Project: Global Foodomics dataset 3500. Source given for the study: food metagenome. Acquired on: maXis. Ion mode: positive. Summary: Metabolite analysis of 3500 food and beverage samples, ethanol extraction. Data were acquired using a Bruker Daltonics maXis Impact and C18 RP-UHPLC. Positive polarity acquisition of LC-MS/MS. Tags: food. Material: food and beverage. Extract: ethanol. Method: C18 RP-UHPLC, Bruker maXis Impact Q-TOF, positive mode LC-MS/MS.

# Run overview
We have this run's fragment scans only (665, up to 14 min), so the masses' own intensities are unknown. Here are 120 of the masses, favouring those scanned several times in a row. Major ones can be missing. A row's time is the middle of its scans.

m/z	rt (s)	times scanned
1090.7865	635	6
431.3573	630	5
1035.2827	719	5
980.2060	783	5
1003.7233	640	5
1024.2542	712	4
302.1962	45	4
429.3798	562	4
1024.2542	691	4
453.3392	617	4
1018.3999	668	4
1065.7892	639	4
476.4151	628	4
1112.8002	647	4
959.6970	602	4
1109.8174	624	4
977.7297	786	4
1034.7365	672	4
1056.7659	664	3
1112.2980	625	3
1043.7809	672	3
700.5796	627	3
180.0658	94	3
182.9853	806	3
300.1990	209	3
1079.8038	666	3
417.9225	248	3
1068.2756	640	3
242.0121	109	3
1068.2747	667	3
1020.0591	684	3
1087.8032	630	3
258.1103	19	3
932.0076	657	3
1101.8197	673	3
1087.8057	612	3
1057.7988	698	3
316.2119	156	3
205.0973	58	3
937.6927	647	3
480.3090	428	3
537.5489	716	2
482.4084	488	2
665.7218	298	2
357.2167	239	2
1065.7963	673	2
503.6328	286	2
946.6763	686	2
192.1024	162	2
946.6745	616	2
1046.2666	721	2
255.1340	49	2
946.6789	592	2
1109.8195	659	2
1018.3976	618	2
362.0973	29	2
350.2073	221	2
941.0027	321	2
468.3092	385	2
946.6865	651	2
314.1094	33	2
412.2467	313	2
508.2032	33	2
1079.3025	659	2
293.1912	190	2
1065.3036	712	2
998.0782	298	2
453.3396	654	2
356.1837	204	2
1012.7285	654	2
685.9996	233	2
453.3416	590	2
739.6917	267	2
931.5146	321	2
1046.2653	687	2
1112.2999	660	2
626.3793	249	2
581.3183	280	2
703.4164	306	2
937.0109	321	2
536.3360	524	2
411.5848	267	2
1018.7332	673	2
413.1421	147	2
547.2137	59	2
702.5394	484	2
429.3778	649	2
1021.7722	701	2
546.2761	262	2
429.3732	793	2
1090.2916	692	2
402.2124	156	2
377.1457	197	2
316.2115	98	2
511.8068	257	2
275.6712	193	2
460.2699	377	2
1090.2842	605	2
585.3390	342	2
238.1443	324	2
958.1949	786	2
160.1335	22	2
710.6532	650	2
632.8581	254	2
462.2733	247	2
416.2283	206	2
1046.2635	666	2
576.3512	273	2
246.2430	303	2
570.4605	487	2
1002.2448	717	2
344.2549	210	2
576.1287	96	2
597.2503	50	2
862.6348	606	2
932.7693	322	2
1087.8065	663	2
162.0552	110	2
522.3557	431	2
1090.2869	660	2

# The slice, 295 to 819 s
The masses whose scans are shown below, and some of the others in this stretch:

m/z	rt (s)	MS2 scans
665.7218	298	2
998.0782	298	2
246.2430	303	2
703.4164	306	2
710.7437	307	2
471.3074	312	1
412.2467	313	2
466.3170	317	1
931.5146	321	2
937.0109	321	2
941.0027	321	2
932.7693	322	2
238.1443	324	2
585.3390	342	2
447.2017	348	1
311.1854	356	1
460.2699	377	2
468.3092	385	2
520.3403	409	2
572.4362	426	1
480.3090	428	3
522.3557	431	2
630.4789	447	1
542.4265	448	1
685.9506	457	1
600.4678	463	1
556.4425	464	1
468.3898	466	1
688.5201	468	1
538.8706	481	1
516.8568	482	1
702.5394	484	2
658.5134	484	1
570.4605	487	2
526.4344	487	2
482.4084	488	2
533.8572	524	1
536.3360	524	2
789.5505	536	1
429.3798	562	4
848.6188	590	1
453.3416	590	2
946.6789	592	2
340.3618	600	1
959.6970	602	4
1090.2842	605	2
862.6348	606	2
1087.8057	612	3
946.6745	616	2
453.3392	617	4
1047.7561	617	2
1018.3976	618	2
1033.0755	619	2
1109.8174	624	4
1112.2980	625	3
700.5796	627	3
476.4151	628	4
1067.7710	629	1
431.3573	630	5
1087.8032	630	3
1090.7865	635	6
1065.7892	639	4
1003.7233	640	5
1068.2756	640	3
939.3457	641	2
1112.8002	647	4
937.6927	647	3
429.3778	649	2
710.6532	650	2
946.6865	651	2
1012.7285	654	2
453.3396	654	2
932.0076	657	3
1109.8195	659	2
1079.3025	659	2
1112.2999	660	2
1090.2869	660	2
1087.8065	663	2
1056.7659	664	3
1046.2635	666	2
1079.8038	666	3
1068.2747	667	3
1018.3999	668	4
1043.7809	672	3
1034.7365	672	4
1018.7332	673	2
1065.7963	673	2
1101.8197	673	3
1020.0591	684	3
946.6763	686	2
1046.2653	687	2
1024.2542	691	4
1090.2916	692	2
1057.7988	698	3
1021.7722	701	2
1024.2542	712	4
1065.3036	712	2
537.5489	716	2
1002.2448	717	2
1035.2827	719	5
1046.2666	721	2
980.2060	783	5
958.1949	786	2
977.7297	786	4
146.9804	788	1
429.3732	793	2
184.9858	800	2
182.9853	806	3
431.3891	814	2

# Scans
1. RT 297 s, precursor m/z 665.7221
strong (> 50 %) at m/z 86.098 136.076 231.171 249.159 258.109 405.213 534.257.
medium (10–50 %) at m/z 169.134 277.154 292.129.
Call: Unknown.

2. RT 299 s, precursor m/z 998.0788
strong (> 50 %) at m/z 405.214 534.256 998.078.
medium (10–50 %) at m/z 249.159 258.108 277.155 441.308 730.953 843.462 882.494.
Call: Not annotated.

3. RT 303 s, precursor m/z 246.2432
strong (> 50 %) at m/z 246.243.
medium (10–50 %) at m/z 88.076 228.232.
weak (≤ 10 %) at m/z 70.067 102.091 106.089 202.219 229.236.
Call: Composition C14H32NO2+; not identified further. A better scan would help confirm this.
Chance of each structure:
2-[decyl(2-hydroxyethyl)amino]ethanol, CCCCCCCCCCN(CCO)CCO as [M+H]+, p=0.09
Myristic acid, CCCCCCCCCCCCCC(=O)O as [M+NH4]+, p=0.06
not listed, p=0.85
Annotated peaks:
m/z 88.076 C4H10NO+ (C10H22O lost)
m/z 102.091 C5H12NO+ (C9H20O lost)
m/z 228.232 C14H30NO+ (H2O lost)
m/z 246.243 C14H32NO2+ (precursor)

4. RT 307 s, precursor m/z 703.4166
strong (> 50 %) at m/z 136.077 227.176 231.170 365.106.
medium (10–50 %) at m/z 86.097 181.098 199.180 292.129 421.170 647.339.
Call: Fragments with one fitting formula: 136.077 C8H10NO+, 86.097 C5H12N+.

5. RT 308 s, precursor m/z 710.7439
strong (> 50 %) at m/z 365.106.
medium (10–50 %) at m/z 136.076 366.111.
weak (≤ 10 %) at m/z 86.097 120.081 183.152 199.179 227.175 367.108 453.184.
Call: Fragments with one fitting formula: 136.076 C8H10NO+, 86.097 C5H12N+.

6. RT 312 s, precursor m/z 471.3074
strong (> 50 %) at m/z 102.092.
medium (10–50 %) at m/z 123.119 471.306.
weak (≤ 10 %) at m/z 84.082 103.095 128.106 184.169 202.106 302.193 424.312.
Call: Best ion formula, uncertain: C24H43N2O7+. A better scan would help confirm this.
Annotated peaks:
m/z 84.082 C5H10N+
m/z 102.092 C5H12NO+
m/z 128.106 C7H14NO+
m/z 471.306 C24H43N2O7+ (precursor)

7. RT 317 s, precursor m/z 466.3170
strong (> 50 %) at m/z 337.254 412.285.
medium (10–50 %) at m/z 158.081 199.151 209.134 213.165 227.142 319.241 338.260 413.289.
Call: Tentatively glycocholic acid, CC(CCC(=O)NCC(=O)O)C1CCC2C3C(O)CC4CC(O)CCC4(C)C3CC(O)C12C (C26H43NO6, [M+H]+). A better scan would help confirm this.
Chance of each structure for C26H43NO6 [M+H]+:
glycocholic acid, CC(CCC(=O)NCC(=O)O)C1CCC2C3C(O)CC4CC(O)CCC4(C)C3CC(O)C12C, p=0.68
CC(CCC(=O)NCC(=O)O)C1CCC2C3(O)CCC4CC(O)CCC4(C)C3CC(O)C12C, p=0.05
not listed, p=0.27
Annotated peaks:
m/z 158.081 C7H12NO3+
m/z 213.165 C16H21+
m/z 337.254 C24H33O+
m/z 412.285 C26H38NO3+ (3 H2O lost)

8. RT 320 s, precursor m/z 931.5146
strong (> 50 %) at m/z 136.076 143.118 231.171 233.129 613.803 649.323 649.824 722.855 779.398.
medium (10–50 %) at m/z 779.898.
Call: Fragments with one fitting formula: 136.076 C8H10NO+.

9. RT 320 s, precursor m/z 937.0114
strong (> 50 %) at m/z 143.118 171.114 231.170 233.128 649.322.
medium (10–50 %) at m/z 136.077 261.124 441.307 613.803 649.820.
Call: Fragments with one fitting formula: 143.118 C7H15N2O+, 136.077 C8H10NO+.

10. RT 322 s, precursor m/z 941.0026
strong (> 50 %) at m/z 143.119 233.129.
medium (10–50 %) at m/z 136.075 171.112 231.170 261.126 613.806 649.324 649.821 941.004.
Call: Fragments with one fitting formula: 143.119 C7H15N2O+.

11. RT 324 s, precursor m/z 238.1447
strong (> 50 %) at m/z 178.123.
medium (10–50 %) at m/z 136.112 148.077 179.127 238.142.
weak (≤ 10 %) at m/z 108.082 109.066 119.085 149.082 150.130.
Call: C13H20NO3+; most likely C13H19NO3 as [M+H]+. No structure assigned.
Annotated peaks:
m/z 109.066 C7H9O+ (C6H11NO2 lost)
m/z 136.112 C9H14N+ (C4H6O3 lost)
m/z 148.077 C9H10NO+ (C4H10O2 lost)
m/z 178.123 C11H16NO+ (C2H4O2 lost)

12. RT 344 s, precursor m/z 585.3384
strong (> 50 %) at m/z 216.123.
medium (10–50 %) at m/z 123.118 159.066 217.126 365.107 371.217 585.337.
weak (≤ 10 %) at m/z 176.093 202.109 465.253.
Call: A weak lead: PC 22:5, C30H50NO8P, [M+H]+. What was isolated is the M+1 isotope of that ion.

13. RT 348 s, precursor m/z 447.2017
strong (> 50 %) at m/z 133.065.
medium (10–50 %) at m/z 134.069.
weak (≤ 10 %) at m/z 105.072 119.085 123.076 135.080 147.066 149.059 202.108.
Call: Tentatively epiyangambin, COc1cc(C2OCC3C(c4cc(OC)c(OC)c(OC)c4)OCC23)cc(OC)c1OC (C24H30O8, [M+H]+). A better scan would help confirm this.
Chance of each structure for C24H30O8 [M+H]+:
epiyangambin, COc1cc(C2OCC3C(c4cc(OC)c(OC)c(OC)c4)OCC23)cc(OC)c1OC, p=0.54
not listed, p=0.46
Annotated peaks:
m/z 119.085 C9H11+
m/z 133.065 C9H9O+
m/z 147.066 C6H11O4+
m/z 149.059 C9H9O2+

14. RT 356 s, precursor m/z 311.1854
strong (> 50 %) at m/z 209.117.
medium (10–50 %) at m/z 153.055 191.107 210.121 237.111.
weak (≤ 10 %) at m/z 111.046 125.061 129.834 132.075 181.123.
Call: C17H27O5+; most likely C17H26O5 as [M+H]+. No structure assigned.

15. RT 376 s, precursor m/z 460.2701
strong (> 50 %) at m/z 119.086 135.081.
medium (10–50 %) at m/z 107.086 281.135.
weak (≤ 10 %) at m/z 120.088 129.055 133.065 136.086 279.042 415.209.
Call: Fragments with one fitting formula: 135.081 C9H11O+, 119.086 C9H11+, 107.086 C8H11+. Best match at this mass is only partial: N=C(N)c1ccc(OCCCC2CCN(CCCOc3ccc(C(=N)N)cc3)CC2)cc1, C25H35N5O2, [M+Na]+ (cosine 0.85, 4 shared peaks).

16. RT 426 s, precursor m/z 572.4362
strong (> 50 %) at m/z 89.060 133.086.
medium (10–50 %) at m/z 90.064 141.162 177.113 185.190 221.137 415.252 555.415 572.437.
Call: Tentatively CCCCCCCCCCOCCOCCOCCOCCOCCOCCOCCOCCOCCO or a related isomer (C28H58O10, [M+NH4]+).
Annotated peaks:
m/z 89.060 C4H9O2+
m/z 133.086 C6H13O3+
m/z 177.113 C8H17O4+
m/z 185.190 C12H25O+
m/z 572.437 C28H62NO10+ (precursor)

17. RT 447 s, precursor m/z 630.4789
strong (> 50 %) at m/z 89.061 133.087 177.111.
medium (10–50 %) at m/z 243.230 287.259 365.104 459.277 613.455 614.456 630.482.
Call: Best ion formula, uncertain: C31H68NO11+. This spectrum alone may not be enough to confirm it.
Chance of each structure for C31H64O11 [M+NH4]+:
CCCCCCCCCCCOCCOCCOCCOCCOCCOCCOCCOCCOCCOCCO, p=0.28
not listed, p=0.72
Annotated peaks:
m/z 89.061 C4H9O2+
m/z 133.087 C6H13O3+
m/z 287.259 C17H35O3+
m/z 613.455 C31H65O11+ (NH3 lost)
m/z 630.482 C31H68NO11+ (precursor)

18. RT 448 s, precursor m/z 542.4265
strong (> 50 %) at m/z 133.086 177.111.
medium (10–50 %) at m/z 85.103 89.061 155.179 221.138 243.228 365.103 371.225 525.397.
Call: Composition C27H60NO9+; not identified further. A better scan would help confirm this.

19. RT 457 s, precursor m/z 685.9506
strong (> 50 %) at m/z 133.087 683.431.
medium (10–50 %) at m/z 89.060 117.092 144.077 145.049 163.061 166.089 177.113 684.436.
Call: Fragments with one fitting formula: 144.077 C5H10N3O2+, 133.087 C6H13O3+, 89.060 C4H9O2+.

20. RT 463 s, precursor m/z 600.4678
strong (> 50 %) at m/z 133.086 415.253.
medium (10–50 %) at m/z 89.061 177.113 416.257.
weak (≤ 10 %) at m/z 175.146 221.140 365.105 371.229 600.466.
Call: Likely Polidocanol, CCCCCCCCCCCCOCCOCCOCCOCCOCCOCCOCCOCCOCCO or a close isomer (C30H62O10, [M+NH4]+).
Annotated peaks:
m/z 89.061 C4H9O2+
m/z 133.086 C6H13O3+
m/z 177.113 C8H17O4+
m/z 371.229 C16H35O9+
m/z 415.253 C18H39O10+ (C12H27N lost)
m/z 600.466 C30H66NO10+ (precursor)

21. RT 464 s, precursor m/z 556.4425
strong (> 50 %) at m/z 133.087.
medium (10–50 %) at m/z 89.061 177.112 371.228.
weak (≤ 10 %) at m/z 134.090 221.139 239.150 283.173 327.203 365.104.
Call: Likely Octaethylene glycol monododecyl ether, CCCCCCCCCCCCOCCOCCOCCOCCOCCOCCOCCOCCO or a close isomer (C28H58O9, [M+NH4]+). Class: Organooxygen compounds.
Annotated peaks:
m/z 89.061 C4H9O2+
m/z 133.087 C6H13O3+
m/z 177.112 C8H17O4+
m/z 221.139 C10H21O5+
m/z 239.150 C10H23O6+
m/z 327.203 C14H31O8+
m/z 371.228 C16H35O9+ (C12H27N lost)

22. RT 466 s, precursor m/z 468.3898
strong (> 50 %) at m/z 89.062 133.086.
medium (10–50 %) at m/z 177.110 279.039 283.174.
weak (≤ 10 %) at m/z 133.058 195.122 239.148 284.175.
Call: Composition C24H54NO7+; not identified further. A better scan would help confirm this.

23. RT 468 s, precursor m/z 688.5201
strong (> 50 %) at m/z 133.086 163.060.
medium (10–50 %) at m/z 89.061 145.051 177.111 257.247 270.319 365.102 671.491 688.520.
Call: Tentatively CCCCCCCCCCCCOCCOCCOCCOCCOCCOCCOCCOCCOCCOCCOCCO or a related isomer (C34H70O12, [M+NH4]+).

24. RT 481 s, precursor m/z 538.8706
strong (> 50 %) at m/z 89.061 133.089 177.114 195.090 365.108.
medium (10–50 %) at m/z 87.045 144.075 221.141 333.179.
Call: Fragments with one fitting formula: 89.061 C4H9O2+, 87.045 C4H7O2+.

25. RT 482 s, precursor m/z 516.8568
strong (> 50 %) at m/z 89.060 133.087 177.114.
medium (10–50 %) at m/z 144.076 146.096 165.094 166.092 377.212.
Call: Fragments with one fitting formula: 133.087 C6H13O3+, 89.060 C4H9O2+.

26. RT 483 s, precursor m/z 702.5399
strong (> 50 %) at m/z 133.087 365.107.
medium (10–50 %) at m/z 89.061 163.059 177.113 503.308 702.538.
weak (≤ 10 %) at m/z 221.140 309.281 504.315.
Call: Best ion formula, uncertain: C35H76NO12+. A better scan would help confirm this.
Chance of each structure for C35H72O12 [M+NH4]+:
CCCCCCCCCCCCCOCCOCCOCCOCCOCCOCCOCCOCCOCCOCCOCCO, p=0.15
CC(C)CCCCCCCCCCOCCOCCOCCOCCOCCOCCOCCOCCOCCOCCOCCO, p=0.03
not listed, p=0.82
Annotated peaks:
m/z 133.087 C6H13O3+
m/z 177.113 C8H17O4+
m/z 221.140 C10H21O5+
m/z 503.308 C22H47O12+ (C13H29N lost)
m/z 702.538 C35H76NO12+ (precursor)

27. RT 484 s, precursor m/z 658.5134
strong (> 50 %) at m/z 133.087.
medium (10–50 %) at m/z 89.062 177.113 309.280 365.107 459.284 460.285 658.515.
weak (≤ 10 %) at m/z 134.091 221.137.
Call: C33H72NO11+; most likely C33H68O11 as [M+NH4]+. No structure assigned.
Chance of each structure for C33H68O11 [M+NH4]+:
CCCCCCCCCCCC(C)OCCOCCOCCOCCOCCOCCOCCOCCOCCOCCO, p=0.13
C13-Alcohol-10-ethoxylate, CCCCCCCCCCCCCOCCOCCOCCOCCOCCOCCOCCOCCOCCOCCO, p=0.11
not listed, p=0.76
Annotated peaks:
m/z 133.087 C6H13O3+
m/z 177.113 C8H17O4+
m/z 309.280 C20H37O2+
m/z 658.515 C33H72NO11+ (precursor)

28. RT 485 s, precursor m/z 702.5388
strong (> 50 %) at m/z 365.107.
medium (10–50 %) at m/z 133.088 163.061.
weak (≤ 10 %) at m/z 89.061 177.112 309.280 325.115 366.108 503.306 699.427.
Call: Best ion formula, uncertain: C35H76NO12+. A better scan would help confirm this.

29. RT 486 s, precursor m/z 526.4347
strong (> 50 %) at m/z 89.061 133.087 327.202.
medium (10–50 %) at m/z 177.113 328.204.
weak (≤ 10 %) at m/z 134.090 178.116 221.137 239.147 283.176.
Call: C27H60NO8+; most likely C27H56O8 as [M+NH4]+. No structure assigned. A better scan would help confirm this.
Chance of each structure for C27H56O8 [M+NH4]+:
CCCCCCCCCCCCCOCCOCCOCCOCCOCCOCCOCCO, p=0.14
CCCCCCCCCCCC(C)OCCOCCOCCOCCOCCOCCOCCO (in silico), p=0.08
not listed, p=0.78
Annotated peaks:
m/z 283.176 C12H27O7+
m/z 327.202 C14H31O8+ (C13H29N lost)

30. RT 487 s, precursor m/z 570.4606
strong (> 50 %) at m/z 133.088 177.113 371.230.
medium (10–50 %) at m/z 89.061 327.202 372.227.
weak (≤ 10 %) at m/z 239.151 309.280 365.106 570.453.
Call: Best ion formula, uncertain: C29H64NO9+. A better scan would help confirm this.

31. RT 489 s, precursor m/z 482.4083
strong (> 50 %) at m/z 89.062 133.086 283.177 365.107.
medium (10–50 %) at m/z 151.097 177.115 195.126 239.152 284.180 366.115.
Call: Best ion formula, uncertain: C25H56NO7+. A better scan would help confirm this. Much of the strong signal is not assigned to this ion.

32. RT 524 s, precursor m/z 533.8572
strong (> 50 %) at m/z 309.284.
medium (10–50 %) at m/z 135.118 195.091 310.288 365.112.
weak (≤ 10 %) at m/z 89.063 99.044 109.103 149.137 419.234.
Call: Fragments with one fitting formula: 135.118 C10H15+, 99.044 C5H7O2+.

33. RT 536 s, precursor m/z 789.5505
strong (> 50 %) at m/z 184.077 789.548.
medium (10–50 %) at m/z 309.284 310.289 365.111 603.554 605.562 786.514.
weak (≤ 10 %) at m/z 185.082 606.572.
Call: Best ion formula, uncertain: C42H79NO10P+. What was isolated is the M+1 isotope of that ion.

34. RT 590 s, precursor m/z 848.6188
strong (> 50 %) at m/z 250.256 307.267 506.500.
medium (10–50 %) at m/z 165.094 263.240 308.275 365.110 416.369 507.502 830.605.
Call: Best ion formula, uncertain: C49H87NO8P+. A better scan would help confirm this. Much of the strong signal is not assigned to this ion.

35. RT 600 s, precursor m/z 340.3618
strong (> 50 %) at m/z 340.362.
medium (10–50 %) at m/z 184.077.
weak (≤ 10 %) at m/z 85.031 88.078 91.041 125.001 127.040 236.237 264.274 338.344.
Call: Fragments with one fitting formula: 127.040 C6H7O3+.

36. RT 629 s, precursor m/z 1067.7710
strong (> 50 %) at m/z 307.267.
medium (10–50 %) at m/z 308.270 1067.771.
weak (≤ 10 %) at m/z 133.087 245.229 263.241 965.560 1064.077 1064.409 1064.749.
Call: Best ion formula, uncertain: C62H108NaO12+. Another ion of the same compound would help confirm this. Much of the strong signal is not assigned to this ion.

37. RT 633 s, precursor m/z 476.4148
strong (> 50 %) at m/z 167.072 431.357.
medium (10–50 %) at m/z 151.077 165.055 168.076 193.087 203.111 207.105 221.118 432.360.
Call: Neutral losses: C2H7N to 431.357.

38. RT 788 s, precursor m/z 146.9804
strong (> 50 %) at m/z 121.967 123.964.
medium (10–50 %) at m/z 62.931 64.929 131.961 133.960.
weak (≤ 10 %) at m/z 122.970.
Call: Reads as inorganic or metal-containing ion.

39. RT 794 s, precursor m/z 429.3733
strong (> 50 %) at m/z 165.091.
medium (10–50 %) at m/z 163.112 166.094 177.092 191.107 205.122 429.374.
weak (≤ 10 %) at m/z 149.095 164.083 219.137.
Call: C29H49O2+; most likely C29H48O2 as [M+H]+. No structure assigned.
Annotated peaks:
m/z 163.112 C11H15O+
m/z 165.091 C10H13O2+
m/z 177.092 C11H13O2+
m/z 191.107 C12H15O2+
m/z 205.122 C13H17O2+
m/z 429.374 C29H49O2+ (precursor)

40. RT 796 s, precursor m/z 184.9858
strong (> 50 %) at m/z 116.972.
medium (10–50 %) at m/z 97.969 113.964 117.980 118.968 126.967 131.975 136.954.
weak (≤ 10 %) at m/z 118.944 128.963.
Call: Reads as inorganic or metal-containing ion.

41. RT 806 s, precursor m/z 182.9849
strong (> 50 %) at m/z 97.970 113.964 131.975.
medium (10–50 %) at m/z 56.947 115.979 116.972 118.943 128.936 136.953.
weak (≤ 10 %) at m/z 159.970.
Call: Reads as inorganic or metal-containing ion.

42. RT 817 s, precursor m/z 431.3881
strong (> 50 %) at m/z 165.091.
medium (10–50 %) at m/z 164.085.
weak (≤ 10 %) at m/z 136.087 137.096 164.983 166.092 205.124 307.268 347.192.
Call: Formula candidates: C29H51O2+, score 0.32.

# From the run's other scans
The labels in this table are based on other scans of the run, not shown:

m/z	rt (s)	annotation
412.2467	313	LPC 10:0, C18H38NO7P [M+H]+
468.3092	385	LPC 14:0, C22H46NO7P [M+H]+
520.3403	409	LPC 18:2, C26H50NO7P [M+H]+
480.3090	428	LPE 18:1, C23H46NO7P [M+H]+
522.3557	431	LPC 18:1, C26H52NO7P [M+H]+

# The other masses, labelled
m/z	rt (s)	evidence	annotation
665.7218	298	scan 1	unlabelled
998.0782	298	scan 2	unlabelled
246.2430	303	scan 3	probably C14H32NO2+
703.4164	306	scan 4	unlabelled
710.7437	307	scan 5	unlabelled
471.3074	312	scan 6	tentatively C24H43N2O7+
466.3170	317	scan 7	tentatively glycocholic acid, C26H43NO6 [M+H]+
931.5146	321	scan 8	unlabelled
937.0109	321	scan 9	unlabelled
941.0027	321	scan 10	unlabelled
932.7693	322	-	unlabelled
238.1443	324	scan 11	probably C13H19NO3 [M+H]+
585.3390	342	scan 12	perhaps an isotope peak of C30H51NO8P+
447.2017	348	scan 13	tentatively epiyangambin, C24H30O8 [M+H]+
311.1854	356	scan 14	probably C17H26O5 [M+H]+
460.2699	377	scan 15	unlabelled
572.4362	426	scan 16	tentatively CCCCCCCCCCOCCOCCOCCOCCOCCOCCOCCOCCOCCO or an isomer, C28H58O10 [M+NH4]+, usually a lab contaminant
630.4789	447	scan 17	tentatively C31H68NO11+
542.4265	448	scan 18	probably C27H60NO9+
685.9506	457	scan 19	unlabelled
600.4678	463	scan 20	likely Polidocanol or an isomer, C30H62O10 [M+NH4]+, usually a lab contaminant
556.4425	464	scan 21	likely Octaethylene glycol monododecyl ether or an isomer, C28H58O9 [M+NH4]+, usually a lab contaminant
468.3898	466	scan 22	probably C24H54NO7+
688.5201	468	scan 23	tentatively CCCCCCCCCCCCOCCOCCOCCOCCOCCOCCOCCOCCOCCOCCOCCO or an isomer, C34H70O12 [M+NH4]+, usually a lab contaminant
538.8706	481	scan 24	unlabelled
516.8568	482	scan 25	unlabelled
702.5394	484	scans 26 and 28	tentatively C35H76NO12+
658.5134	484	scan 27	probably C33H68O11 [M+NH4]+
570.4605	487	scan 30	tentatively C29H64NO9+
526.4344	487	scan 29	probably C27H56O8 [M+NH4]+
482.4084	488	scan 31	tentatively C25H56NO7+ (the spectrum may be mixed)
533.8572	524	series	likely an ethoxylated polymer, in a series 44.026 Da apart in neutral mass
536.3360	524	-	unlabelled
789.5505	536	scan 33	perhaps an isotope peak of C42H79NO10P+
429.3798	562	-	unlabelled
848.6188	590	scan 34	tentatively C49H87NO8P+ (the spectrum may be mixed)
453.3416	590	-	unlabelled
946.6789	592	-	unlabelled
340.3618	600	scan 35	unlabelled
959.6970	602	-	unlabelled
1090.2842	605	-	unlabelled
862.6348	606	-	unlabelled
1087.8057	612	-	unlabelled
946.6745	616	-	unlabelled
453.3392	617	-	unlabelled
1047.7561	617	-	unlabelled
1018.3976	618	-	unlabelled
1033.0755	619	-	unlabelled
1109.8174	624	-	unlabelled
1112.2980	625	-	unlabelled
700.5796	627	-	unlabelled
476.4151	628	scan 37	unlabelled
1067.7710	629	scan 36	tentatively C62H108NaO12+ (the spectrum may be mixed)
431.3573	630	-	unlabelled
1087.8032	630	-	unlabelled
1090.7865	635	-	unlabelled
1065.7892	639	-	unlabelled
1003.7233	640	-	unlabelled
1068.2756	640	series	likely an ethoxylated polymer, in a series 44.026 Da apart in neutral mass
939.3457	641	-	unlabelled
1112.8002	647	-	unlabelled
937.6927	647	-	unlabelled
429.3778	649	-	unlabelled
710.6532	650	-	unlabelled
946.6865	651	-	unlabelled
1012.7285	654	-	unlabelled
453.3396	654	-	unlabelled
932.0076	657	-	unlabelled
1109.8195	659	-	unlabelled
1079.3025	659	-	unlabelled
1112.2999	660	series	likely an ethoxylated polymer, in a series 44.026 Da apart in neutral mass
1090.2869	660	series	likely an ethoxylated polymer, in a series 44.026 Da apart in neutral mass
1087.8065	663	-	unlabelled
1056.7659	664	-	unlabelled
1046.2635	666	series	likely an ethoxylated polymer, in a series 44.026 Da apart in neutral mass
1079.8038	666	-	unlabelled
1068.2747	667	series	likely an ethoxylated polymer, in a series 44.026 Da apart in neutral mass
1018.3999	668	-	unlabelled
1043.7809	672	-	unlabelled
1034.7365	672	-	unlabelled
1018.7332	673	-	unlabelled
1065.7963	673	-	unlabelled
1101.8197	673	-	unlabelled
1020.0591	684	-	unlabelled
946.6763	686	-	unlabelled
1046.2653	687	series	likely an ethoxylated polymer, in a series 44.026 Da apart in neutral mass
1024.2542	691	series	likely an ethoxylated polymer, in a series 44.026 Da apart in neutral mass
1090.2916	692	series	likely an ethoxylated polymer, in a series 44.026 Da apart in neutral mass
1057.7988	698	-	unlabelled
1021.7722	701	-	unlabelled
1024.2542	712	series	likely an ethoxylated polymer, in a series 44.026 Da apart in neutral mass
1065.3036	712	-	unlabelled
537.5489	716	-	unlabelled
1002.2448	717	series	likely an ethoxylated polymer, in a series 44.026 Da apart in neutral mass
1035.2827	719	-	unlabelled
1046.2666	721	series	likely an ethoxylated polymer, in a series 44.026 Da apart in neutral mass
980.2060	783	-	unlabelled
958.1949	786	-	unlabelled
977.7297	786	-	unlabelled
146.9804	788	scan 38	probably an inorganic or metal-containing ion
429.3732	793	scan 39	probably C29H48O2 [M+H]+
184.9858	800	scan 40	probably an inorganic or metal-containing ion
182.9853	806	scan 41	probably an inorganic or metal-containing ion
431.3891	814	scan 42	unlabelled